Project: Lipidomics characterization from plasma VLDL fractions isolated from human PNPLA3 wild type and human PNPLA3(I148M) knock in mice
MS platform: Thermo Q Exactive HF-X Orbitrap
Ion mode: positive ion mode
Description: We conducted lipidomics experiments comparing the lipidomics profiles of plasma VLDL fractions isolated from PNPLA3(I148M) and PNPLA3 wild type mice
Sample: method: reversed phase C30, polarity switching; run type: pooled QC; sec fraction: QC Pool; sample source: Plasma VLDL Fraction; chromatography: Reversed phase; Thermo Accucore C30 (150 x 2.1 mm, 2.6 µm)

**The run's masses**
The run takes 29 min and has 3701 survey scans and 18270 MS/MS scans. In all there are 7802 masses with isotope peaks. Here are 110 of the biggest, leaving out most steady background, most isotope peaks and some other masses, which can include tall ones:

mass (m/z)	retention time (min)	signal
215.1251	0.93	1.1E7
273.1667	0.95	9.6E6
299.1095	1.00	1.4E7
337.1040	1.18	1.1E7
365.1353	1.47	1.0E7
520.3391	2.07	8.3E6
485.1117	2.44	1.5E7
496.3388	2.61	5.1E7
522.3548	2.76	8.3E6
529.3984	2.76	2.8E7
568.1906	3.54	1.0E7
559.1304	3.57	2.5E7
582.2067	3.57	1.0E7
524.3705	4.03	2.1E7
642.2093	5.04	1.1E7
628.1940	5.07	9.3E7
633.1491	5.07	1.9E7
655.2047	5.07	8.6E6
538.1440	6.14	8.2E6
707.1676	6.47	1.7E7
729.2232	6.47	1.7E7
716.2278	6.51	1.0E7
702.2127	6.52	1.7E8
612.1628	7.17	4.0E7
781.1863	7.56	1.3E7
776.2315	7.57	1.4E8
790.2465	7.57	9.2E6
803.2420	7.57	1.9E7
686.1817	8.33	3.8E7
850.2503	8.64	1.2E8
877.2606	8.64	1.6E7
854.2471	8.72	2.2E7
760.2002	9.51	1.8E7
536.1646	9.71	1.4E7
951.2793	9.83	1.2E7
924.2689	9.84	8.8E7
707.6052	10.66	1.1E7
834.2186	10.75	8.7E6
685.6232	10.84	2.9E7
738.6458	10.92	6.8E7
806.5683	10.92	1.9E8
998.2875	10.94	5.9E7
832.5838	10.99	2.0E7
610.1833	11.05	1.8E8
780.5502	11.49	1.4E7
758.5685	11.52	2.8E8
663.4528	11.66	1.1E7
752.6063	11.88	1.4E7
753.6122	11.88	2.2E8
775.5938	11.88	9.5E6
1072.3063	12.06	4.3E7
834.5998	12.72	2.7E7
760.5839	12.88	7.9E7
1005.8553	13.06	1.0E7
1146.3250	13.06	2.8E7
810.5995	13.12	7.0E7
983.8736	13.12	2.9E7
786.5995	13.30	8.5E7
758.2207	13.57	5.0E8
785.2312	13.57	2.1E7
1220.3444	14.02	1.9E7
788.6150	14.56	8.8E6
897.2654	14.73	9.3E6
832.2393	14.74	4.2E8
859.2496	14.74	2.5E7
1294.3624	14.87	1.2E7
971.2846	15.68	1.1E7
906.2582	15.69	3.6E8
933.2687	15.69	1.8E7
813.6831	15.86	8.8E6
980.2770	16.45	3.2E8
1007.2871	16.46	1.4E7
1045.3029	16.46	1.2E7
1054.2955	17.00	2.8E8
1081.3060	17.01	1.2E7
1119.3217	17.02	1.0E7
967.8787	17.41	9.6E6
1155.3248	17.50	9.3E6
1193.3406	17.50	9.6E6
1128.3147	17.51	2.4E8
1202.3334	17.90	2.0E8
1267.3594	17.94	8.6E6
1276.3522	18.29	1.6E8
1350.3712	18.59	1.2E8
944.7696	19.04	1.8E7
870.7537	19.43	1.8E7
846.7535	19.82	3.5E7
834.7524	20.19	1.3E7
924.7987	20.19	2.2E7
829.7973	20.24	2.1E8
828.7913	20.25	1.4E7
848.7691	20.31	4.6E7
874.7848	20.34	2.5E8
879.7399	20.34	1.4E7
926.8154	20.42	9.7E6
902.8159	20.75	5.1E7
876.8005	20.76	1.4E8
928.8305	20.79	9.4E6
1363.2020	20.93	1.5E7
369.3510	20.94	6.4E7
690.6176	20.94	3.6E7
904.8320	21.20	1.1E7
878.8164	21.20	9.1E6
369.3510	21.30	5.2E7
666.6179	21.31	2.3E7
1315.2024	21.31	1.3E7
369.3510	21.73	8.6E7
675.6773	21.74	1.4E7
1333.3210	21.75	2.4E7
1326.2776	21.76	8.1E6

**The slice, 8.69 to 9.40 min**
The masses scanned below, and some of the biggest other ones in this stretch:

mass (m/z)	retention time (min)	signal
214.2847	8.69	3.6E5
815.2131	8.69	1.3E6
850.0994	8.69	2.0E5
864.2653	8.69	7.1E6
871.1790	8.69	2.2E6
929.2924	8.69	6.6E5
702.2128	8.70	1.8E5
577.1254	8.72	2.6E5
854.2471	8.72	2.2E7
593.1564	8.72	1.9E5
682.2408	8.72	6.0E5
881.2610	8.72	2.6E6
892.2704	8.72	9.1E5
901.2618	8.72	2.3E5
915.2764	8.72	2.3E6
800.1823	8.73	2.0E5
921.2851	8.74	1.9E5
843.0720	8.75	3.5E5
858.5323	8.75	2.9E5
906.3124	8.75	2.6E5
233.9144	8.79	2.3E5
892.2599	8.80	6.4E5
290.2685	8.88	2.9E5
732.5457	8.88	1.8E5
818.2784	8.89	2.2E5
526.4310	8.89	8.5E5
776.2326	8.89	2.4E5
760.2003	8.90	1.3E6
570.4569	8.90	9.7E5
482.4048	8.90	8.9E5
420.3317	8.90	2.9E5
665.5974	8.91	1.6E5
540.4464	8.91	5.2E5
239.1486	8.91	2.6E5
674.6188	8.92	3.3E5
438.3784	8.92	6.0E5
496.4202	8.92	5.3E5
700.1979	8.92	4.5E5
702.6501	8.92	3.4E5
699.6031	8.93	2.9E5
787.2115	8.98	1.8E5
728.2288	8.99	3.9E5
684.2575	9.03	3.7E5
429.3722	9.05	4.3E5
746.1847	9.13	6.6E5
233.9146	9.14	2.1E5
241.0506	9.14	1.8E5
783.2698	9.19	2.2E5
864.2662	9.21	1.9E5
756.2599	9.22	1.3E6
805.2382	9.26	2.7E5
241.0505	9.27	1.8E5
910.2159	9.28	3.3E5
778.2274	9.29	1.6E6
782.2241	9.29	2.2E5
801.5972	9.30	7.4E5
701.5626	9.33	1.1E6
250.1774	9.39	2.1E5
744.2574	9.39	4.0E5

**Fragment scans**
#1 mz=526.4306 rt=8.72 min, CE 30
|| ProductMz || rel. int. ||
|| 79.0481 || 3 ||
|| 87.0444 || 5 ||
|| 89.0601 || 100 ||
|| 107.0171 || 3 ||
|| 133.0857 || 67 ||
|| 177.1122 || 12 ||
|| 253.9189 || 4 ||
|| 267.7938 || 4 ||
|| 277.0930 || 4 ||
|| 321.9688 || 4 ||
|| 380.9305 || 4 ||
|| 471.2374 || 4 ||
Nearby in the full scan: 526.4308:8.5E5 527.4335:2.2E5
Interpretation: Likely formula C27H56O8 ([M+NH4]+, ion C27H60NO8+).
Chance of each structure for C27H56O8 [M+NH4]+:
CCCCCCCCCCCCCOCCOCCOCCOCCOCCOCCOCCO, p=19%
CCCCCCCCCCCC(C)OCCOCCOCCOCCOCCOCCOCCO (in silico), p=10%
something else, p=71%
Assigned peaks:
87.0444 C4H7O2+

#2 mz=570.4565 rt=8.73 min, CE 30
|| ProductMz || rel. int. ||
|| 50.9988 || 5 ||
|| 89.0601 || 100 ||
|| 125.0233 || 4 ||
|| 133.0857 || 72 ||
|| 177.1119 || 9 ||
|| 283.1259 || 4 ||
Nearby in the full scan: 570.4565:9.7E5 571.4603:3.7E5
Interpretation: Likely formula C29H60O9 ([M+NH4]+, ion C29H64NO9+). Class: Organooxygen compounds.
Chance of each structure for C29H60O9 [M+NH4]+:
CCCCCCCCCCCC(C)OCCOCCOCCOCCOCCOCCOCCOCCO, p=26%
CCCCCCCCCCCCCOCCOCCOCCOCCOCCOCCOCCOCCO, p=14%
CCCCCCCCCCC(CC)OCCOCCOCCOCCOCCOCCOCCOCCO (in silico), p=4%
CCCCCCC(CCCCCC)OCCOCCOCCOCCOCCOCCOCCOCCO (in silico), p=3%
something else, p=53%
Assigned peaks:
177.1119 C8H17O4+
133.0857 C6H13O3+
89.0601 C4H9O2+

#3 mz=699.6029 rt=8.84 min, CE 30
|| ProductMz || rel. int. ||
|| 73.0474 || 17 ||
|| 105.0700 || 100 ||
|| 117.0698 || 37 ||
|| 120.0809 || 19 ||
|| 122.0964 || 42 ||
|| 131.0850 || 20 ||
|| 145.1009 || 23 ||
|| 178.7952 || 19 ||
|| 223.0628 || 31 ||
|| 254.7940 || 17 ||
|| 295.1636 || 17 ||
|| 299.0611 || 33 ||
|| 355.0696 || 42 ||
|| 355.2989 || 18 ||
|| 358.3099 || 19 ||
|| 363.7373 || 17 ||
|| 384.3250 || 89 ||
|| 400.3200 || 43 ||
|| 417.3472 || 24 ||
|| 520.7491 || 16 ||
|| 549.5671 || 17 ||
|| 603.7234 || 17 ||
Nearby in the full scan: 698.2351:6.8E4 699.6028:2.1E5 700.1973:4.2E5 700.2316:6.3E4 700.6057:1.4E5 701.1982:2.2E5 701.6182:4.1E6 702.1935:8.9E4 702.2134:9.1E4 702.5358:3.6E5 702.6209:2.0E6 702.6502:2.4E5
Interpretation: Fragments with one fitting formula: 145.1009 C11H13+, 122.0964 C8H12N+, 120.0809 C8H10N+, 117.0698 C9H9+, 105.0700 C8H9+. Commonly read as 120.0809 (phenylalanine immonium), though other structures fit. Formula: undetermined. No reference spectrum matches.

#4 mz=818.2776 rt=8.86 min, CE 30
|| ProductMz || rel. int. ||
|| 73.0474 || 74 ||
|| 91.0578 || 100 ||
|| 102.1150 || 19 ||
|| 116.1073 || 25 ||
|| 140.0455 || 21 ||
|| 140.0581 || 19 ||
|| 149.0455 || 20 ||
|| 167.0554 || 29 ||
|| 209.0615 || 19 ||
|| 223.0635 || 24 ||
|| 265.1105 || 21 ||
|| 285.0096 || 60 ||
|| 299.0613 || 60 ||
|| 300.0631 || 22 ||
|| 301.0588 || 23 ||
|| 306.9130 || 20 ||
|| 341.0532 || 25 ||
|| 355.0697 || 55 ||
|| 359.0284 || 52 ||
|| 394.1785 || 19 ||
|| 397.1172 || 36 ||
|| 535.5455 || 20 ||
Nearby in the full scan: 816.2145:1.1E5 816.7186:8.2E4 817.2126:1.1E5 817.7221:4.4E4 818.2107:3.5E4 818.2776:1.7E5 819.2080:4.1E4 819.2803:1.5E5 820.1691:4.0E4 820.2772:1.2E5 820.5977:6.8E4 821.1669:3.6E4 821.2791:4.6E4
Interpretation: Fragments with one fitting formula: 149.0455 C6H5N4O+, 140.0455 C5H6N3O2+, 116.1073 C6H14NO+. Formula: undetermined. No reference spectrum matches.

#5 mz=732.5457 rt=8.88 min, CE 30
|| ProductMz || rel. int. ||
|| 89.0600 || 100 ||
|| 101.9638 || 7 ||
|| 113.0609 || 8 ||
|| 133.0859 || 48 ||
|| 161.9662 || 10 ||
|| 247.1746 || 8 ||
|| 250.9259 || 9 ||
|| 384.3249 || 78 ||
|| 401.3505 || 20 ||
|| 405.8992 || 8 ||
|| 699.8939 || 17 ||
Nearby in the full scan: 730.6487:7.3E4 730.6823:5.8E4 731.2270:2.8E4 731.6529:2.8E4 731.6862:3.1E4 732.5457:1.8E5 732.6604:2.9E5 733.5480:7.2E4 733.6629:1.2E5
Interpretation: Fragments with one fitting formula: 133.0859 C6H13O3+, 89.0600 C4H9O2+. Commonly read as 133.0859 (polyethylene glycol unit), 89.0600 (polyethylene glycol unit), though other structures fit. Formula: undetermined. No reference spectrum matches. The spectrum may be mixed.

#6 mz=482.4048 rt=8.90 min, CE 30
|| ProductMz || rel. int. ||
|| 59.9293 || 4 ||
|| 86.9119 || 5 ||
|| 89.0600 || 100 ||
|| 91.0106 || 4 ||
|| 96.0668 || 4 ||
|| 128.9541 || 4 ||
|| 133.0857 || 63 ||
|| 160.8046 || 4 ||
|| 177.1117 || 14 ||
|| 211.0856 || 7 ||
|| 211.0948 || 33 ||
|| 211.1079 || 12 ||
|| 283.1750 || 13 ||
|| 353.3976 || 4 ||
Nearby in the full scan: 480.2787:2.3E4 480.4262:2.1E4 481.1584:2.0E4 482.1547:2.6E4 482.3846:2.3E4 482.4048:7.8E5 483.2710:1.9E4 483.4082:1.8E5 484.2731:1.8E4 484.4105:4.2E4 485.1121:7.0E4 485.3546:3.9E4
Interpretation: Likely formula C25H52O7 ([M+NH4]+, ion C25H56NO7+). This scan alone may not settle the call.
Chance of each structure for C25H52O7 [M+NH4]+:
CCCCCCCCCCCCCOCCOCCOCCOCCOCCOCCO, p=22%
CCCCCCCCCCCC(C)OCCOCCOCCOCCOCCOCCO (in silico), p=6%
something else, p=72%
Assigned peaks:
283.1750 C12H27O7+ loss of C13H29N

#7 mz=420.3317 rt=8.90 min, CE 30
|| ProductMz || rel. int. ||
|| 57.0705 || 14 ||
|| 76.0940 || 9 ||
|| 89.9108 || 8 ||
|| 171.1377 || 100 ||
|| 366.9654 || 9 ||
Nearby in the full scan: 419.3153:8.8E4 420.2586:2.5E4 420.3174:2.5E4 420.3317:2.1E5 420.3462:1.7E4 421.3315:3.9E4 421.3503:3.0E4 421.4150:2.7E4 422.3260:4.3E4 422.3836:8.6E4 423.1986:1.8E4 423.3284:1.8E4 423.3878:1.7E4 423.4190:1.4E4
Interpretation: Tentatively Triethylene glycol bis(2-ethylhexanoate), CCCCC(CC)C(=O)OCCOCCOCCOC(=O)C(CC)CCCC or a related isomer (C22H42O6, [M+NH4]+).
Chance of each structure for C22H42O6 [M+NH4]+:
Triethylene glycol bis(2-ethylhexanoate), CCCCC(CC)C(=O)OCCOCCOCCOC(=O)C(CC)CCCC, p=22%
2-[2-[2-(2-ethylhexanoyloxy)ethoxy]ethoxy]ethyl octanoate, CCCCCCCC(=O)OCCOCCOCCOC(=O)C(CC)CCCC, p=5%
something else, p=73%
Assigned peaks:
171.1377 C10H19O2+
57.0705 C4H9+

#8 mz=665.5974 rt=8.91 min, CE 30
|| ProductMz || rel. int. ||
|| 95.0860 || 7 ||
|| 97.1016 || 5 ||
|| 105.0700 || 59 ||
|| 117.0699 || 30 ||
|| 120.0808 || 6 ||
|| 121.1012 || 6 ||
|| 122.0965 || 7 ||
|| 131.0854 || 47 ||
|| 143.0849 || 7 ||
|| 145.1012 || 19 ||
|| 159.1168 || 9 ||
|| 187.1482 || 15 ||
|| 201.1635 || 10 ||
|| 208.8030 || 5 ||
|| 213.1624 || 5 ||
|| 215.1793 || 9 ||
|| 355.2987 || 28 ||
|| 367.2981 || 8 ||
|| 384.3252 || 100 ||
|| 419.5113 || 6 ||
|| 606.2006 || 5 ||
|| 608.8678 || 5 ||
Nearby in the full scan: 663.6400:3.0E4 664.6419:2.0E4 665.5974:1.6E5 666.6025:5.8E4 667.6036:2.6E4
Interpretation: Tentative composition C44H77N2O2+.
Chance of each structure for C44H76N2O2 [M+H]+:
CCCCCCCCC=CCCCCCCCC(=O)NCc1cccc(CNC(=O)CCCCCCCC=CCCCCCCCC)c1, p=8%
CCCCCCCCC=CCCCCCCCC(=O)NCc1ccc(CNC(=O)CCCCCCCC=CCCCCCCCC)cc1, p=5%
something else, p=87%
Assigned peaks:
215.1793 C16H23+
201.1635 C15H21+
187.1482 C14H19+
159.1168 C12H15+
145.1012 C11H13+
143.0849 C11H11+
131.0854 C10H11+
122.0965 C8H12N+
121.1012 C9H13+
120.0808 C8H10N+
117.0699 C9H9+
105.0700 C8H9+
97.1016 C7H13+
95.0860 C7H11+

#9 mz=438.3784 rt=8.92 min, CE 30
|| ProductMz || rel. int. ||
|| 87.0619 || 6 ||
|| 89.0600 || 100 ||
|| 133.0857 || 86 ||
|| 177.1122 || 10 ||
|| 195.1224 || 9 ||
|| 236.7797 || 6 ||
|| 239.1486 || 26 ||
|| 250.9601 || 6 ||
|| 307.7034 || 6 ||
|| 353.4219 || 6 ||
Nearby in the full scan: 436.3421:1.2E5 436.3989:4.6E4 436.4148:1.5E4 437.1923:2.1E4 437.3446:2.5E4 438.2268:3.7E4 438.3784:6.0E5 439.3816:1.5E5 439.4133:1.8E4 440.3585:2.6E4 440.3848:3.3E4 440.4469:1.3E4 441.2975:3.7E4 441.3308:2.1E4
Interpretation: Likely formula C23H48O6 ([M+NH4]+, ion C23H52NO6+).
Chance of each structure for C23H48O6 [M+NH4]+:
2-[2-[2-[2-(2-tridecoxyethoxy)ethoxy]ethoxy]ethoxy]ethanol, CCCCCCCCCCCCCOCCOCCOCCOCCOCCO, p=13%
CCCCCCCCCCCC(C)OCCOCCOCCOCCOCCO (in silico), p=8%
CCCCCCCC(CCCCC)OCCOCCOCCOCCOCCO, p=3%
something else, p=76%
Assigned peaks:
239.1486 C10H23O6+ loss of C13H29N
195.1224 C8H19O5+

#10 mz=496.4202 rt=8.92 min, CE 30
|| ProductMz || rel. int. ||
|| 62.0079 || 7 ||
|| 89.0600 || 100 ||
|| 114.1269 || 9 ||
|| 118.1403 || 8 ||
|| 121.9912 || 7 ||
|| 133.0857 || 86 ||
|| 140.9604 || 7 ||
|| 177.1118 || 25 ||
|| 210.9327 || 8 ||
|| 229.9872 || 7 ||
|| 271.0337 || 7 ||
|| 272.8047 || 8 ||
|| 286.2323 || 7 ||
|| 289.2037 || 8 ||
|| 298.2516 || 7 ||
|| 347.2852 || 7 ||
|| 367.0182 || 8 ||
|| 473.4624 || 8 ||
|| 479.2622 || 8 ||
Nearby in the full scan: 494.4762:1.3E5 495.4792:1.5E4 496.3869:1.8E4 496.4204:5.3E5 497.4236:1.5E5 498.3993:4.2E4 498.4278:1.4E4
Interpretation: Likely formula C26H54O7 ([M+NH4]+, ion C26H58NO7+). This scan alone may not settle the call.
Chance of each structure for C26H54O7 [M+NH4]+:
3,6,9,12,15,18-Hexaoxadotriacontan-1-ol, CCCCCCCCCCCCCCOCCOCCOCCOCCOCCOCCO, p=28%
CCCCCCCCCCCCC(C)OCCOCCOCCOCCOCCOCCO (in silico), p=5%
something else, p=67%

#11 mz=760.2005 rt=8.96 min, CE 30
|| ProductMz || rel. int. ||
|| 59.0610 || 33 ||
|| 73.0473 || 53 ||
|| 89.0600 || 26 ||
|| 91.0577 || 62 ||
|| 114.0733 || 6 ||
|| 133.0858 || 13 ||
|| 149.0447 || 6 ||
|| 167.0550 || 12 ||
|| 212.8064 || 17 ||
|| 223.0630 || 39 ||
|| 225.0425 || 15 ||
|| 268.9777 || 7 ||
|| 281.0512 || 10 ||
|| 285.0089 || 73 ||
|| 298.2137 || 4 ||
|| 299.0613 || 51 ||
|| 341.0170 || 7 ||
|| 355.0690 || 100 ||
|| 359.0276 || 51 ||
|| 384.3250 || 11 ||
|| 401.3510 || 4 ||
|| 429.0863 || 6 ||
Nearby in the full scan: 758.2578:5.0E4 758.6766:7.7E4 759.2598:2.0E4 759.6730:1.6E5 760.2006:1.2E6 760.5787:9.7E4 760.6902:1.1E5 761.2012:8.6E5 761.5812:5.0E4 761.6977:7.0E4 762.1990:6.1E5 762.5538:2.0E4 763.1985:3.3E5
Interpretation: Reads as siloxane background ion.

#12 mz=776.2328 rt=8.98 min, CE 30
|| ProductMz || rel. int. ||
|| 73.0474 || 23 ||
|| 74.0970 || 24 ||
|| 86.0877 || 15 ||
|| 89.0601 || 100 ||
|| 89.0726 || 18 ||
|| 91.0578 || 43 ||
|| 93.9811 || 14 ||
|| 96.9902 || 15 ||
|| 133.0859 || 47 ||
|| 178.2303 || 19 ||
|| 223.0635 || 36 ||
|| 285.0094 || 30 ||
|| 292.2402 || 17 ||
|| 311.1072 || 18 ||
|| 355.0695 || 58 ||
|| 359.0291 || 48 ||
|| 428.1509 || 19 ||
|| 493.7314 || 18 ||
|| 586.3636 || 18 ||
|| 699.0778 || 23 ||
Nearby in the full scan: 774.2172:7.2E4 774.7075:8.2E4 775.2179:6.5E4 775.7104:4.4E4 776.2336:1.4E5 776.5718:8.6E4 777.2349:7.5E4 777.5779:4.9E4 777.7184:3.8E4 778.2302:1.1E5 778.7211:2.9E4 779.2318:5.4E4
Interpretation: Fragments with one fitting formula: 133.0859 C6H13O3+, 89.0601 C4H9O2+. Commonly read as 133.0859 (polyethylene glycol unit), 89.0601 (polyethylene glycol unit), though other structures fit. Formula: undetermined. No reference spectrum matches.

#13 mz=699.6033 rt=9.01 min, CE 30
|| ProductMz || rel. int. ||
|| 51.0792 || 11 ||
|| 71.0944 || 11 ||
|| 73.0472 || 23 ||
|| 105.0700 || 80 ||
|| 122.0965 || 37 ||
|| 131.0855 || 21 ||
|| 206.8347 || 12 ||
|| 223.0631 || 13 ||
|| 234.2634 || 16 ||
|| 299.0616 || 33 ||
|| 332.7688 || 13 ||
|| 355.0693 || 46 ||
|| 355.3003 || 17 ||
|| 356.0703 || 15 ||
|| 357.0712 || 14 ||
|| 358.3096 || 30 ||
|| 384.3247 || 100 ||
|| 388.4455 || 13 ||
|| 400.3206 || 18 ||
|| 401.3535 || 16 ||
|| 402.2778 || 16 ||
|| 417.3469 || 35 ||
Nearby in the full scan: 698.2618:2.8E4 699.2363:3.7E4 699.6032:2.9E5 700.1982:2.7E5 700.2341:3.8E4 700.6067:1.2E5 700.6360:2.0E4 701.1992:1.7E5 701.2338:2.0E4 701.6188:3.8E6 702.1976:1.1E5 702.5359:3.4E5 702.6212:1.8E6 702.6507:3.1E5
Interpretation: Fragments with one fitting formula: 131.0855 C10H11+, 122.0965 C8H12N+, 105.0700 C8H9+. Formula: undetermined. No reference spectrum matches.

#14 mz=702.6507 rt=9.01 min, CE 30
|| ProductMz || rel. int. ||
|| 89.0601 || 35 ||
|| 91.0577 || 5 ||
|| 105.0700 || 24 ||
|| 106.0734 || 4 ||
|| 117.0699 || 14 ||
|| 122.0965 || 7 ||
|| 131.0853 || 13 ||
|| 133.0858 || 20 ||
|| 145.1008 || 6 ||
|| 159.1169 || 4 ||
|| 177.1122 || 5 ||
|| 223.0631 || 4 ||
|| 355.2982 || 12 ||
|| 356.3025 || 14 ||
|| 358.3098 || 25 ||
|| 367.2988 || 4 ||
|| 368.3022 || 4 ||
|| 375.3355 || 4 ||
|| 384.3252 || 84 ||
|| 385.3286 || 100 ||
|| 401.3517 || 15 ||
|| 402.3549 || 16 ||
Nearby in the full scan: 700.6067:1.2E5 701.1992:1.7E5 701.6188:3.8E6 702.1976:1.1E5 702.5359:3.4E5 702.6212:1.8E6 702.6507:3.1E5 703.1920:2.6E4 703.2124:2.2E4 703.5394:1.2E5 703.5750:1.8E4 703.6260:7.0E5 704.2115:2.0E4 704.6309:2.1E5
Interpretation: Fragments with one fitting formula: 145.1008 C11H13+, 133.0858 C6H13O3+, 131.0853 C10H11+, 122.0965 C8H12N+, 117.0699 C9H9+, 105.0700 C8H9+, 89.0601 C4H9O2+. Commonly read as 133.0858 (polyethylene glycol unit), 89.0601 (polyethylene glycol unit), though other structures fit. Formula: undetermined. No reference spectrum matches. The spectrum may be mixed.

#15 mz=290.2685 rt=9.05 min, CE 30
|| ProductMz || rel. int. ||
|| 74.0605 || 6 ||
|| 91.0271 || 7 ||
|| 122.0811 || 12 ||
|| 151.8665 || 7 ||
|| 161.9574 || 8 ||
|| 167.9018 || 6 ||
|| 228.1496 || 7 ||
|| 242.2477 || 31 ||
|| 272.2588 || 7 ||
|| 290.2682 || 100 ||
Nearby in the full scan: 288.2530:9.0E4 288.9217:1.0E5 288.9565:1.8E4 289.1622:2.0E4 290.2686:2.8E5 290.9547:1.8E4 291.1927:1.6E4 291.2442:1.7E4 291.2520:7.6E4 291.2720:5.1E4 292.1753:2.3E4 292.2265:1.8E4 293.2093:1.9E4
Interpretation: Ion formula C16H36NO3+; adduct and structure open.
Assigned peaks:
290.2682 C16H36NO3+ precursor
272.2588 C16H34NO2+ loss of H2O
242.2477 C15H32NO+ loss of CH4O2
122.0811 C4H12NO3+ loss of C12H24
74.0605 C3H8NO+

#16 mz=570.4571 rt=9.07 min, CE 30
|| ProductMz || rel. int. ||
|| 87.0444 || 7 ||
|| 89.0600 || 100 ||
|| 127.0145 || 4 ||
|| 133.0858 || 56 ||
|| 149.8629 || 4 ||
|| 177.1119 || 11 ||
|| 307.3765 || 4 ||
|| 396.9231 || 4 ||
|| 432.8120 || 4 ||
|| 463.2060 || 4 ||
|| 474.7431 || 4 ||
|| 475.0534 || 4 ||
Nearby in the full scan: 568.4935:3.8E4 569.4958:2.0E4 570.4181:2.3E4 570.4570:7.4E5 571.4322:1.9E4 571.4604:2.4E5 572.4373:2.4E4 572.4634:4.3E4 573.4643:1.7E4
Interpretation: Likely formula C29H60O9 ([M+NH4]+, ion C29H64NO9+).
Chance of each structure for C29H60O9 [M+NH4]+:
CCCCCCCCCCCC(C)OCCOCCOCCOCCOCCOCCOCCOCCO, p=26%
CCCCCCCCCCCCCOCCOCCOCCOCCOCCOCCOCCOCCO, p=14%
CCCCCCCCCCC(CC)OCCOCCOCCOCCOCCOCCOCCOCCO (in silico), p=4%
CCCCCCC(CCCCCC)OCCOCCOCCOCCOCCOCCOCCOCCO (in silico), p=3%
something else, p=53%
Assigned peaks:
177.1119 C8H17O4+
133.0858 C6H13O3+
89.0600 C4H9O2+
87.0444 C4H7O2+

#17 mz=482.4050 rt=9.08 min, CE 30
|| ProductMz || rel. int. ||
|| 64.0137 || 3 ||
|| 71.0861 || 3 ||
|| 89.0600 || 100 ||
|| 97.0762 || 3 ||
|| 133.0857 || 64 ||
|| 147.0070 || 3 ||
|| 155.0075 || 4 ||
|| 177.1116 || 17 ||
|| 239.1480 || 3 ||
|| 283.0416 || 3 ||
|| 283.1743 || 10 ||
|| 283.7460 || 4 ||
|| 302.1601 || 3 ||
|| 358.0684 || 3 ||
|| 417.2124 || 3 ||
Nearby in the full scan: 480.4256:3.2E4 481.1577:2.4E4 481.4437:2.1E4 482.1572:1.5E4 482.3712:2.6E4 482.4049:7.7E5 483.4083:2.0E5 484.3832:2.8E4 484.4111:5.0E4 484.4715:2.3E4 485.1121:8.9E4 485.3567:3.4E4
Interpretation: Likely formula C25H52O7 ([M+NH4]+, ion C25H56NO7+). Class: Organooxygen compounds.
Chance of each structure for C25H52O7 [M+NH4]+:
CCCCCCCCCCCCCOCCOCCOCCOCCOCCOCCO, p=27%
CCCCCCCCCCCC(C)OCCOCCOCCOCCOCCOCCO (in silico), p=8%
something else, p=65%

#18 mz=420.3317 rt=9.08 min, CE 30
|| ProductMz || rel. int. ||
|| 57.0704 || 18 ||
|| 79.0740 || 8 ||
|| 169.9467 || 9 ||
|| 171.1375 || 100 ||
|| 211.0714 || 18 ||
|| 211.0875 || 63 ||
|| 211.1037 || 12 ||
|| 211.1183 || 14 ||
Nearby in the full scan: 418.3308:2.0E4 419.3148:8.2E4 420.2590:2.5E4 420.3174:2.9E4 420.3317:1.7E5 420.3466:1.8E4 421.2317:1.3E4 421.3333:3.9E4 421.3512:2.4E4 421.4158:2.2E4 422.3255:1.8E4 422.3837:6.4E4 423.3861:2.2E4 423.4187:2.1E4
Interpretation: Tentatively Triethylene glycol bis(2-ethylhexanoate), CCCCC(CC)C(=O)OCCOCCOCCOC(=O)C(CC)CCCC or a related isomer (C22H42O6, [M+NH4]+). This scan alone may not settle the call.
Chance of each structure for C22H42O6 [M+NH4]+:
Triethylene glycol bis(2-ethylhexanoate), CCCCC(CC)C(=O)OCCOCCOCCOC(=O)C(CC)CCCC, p=18%
2-[2-[2-(2-ethylhexanoyloxy)ethoxy]ethoxy]ethyl octanoate, CCCCCCCC(=O)OCCOCCOCCOC(=O)C(CC)CCCC, p=4%
something else, p=78%
Assigned peaks:
211.1183 C8H19O6+
171.1375 C10H19O2+
57.0704 C4H9+

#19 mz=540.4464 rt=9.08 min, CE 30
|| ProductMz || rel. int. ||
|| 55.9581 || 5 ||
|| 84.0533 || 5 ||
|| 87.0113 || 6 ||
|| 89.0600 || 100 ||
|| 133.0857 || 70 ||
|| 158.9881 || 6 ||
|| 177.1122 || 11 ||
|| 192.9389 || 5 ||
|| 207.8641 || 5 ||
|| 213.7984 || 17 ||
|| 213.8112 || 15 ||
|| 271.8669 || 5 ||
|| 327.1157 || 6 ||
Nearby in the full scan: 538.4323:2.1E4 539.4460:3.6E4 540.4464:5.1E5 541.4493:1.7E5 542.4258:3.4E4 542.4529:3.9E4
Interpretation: Tentative composition C28H62NO8+. The call may need more than this one scan.
Chance of each structure for C28H58O8 [M+NH4]+:
Poly THF n7, OCCCCOCCCCOCCCCOCCCCOCCCCOCCCCOCCCCO, p=16%
something else, p=84%

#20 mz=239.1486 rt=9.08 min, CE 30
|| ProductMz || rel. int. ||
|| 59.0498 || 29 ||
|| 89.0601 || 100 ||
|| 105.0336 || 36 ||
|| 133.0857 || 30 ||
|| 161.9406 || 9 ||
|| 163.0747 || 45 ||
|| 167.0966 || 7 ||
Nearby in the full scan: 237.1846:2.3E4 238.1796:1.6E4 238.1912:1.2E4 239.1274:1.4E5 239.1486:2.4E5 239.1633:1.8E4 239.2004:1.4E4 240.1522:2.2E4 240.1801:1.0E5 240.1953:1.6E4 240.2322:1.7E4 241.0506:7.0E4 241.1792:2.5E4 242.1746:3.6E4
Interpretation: Tentatively pentaethylene glycol, OCCOCCOCCOCCOCCO or a related isomer (C10H22O6, [M+H]+).
Chance of each structure for C10H22O6 [M+H]+:
pentaethylene glycol, OCCOCCOCCOCCOCCO, p=26%
something else, p=74%
Assigned peaks:
133.0857 C6H13O3+ loss of C4H10O3
105.0336 C7H5O+
89.0601 C4H9O2+ loss of C6H14O4
59.0498 C3H7O+ loss of C7H16O5

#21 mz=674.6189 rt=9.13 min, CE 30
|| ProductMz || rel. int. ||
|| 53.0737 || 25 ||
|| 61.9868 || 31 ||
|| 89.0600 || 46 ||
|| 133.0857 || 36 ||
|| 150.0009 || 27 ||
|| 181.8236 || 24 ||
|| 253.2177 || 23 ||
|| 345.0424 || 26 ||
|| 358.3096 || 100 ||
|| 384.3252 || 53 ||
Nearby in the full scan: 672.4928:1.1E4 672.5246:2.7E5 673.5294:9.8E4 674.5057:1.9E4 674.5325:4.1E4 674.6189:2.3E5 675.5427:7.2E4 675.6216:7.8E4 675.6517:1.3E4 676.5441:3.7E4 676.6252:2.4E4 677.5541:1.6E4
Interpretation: Fragments with one fitting formula: 133.0857 C6H13O3+, 89.0600 C4H9O2+. Commonly read as 133.0857 (polyethylene glycol unit), 89.0600 (polyethylene glycol unit), though other structures fit. Formula: undetermined. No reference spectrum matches.

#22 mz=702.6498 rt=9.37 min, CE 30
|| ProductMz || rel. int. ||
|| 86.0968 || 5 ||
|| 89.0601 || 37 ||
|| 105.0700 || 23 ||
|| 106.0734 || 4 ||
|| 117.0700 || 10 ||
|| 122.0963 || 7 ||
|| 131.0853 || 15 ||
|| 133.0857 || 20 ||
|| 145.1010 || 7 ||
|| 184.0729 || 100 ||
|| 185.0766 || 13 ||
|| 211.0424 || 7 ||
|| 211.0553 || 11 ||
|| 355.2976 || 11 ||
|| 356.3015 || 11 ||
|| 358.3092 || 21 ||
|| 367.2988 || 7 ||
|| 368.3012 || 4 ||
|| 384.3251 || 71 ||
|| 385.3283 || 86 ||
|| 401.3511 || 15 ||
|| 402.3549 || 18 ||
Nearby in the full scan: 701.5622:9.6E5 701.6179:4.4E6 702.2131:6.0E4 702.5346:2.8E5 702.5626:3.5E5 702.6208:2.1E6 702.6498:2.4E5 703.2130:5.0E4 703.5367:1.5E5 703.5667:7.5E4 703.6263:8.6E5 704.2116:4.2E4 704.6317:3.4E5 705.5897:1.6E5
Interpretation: Fragments with one fitting formula: 145.1010 C11H13+, 133.0857 C6H13O3+, 131.0853 C10H11+, 122.0963 C8H12N+, 117.0700 C9H9+, 105.0700 C8H9+, 89.0601 C4H9O2+, 86.0968 C5H12N+. Commonly read as 133.0857 (polyethylene glycol unit), 89.0601 (polyethylene glycol unit), though other structures fit. Formula: undetermined. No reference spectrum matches. The spectrum may be mixed.

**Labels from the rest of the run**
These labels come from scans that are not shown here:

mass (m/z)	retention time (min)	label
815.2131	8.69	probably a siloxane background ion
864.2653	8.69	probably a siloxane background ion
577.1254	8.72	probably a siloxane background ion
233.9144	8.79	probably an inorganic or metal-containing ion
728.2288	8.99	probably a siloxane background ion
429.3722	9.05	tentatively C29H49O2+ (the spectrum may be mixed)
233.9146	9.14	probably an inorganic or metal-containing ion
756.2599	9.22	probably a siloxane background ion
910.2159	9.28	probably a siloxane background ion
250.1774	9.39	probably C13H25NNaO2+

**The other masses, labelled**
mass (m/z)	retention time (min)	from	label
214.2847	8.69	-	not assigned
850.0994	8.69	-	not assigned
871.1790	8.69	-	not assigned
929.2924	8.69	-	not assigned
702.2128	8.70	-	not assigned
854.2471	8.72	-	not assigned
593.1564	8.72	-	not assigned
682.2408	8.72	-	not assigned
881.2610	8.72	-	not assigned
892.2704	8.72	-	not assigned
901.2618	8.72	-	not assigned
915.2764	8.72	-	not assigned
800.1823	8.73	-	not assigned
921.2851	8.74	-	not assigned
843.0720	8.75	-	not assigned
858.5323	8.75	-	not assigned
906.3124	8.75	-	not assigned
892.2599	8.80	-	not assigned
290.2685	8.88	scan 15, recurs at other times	C16H36NO3+ (perhaps background, or a peak's tail)
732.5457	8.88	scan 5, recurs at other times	not assigned (perhaps background, or a peak's tail)
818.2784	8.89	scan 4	not assigned
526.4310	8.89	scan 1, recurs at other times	probably C27H56O8 [M+NH4]+ (perhaps background, or a peak's tail)
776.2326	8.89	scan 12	not assigned
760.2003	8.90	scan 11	probably a siloxane background ion
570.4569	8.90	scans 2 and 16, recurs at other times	probably C29H60O9 [M+NH4]+ (perhaps background, or a peak's tail)
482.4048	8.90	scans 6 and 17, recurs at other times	probably C25H52O7 [M+NH4]+ (perhaps background, or a peak's tail)
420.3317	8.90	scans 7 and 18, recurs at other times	tentatively Triethylene glycol bis(2-ethylhexanoate) or an isomer, C22H42O6 [M+NH4]+, usually a lab contaminant (perhaps background, or a peak's tail)
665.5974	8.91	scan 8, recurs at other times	tentatively C44H77N2O2+ (perhaps background, or a peak's tail)
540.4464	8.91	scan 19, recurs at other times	tentatively C28H62NO8+ (perhaps background, or a peak's tail)
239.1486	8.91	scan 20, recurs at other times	tentatively pentaethylene glycol or an isomer, C10H22O6 [M+H]+, usually a lab contaminant (perhaps background, or a peak's tail)
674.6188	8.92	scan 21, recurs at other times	not assigned (perhaps background, or a peak's tail)
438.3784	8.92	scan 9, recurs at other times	probably C23H48O6 [M+NH4]+ (perhaps background, or a peak's tail)
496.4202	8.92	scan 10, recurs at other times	probably C26H54O7 [M+NH4]+ (perhaps background, or a peak's tail)
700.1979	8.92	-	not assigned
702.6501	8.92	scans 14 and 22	not assigned
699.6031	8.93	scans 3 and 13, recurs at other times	not assigned (perhaps background, or a peak's tail)
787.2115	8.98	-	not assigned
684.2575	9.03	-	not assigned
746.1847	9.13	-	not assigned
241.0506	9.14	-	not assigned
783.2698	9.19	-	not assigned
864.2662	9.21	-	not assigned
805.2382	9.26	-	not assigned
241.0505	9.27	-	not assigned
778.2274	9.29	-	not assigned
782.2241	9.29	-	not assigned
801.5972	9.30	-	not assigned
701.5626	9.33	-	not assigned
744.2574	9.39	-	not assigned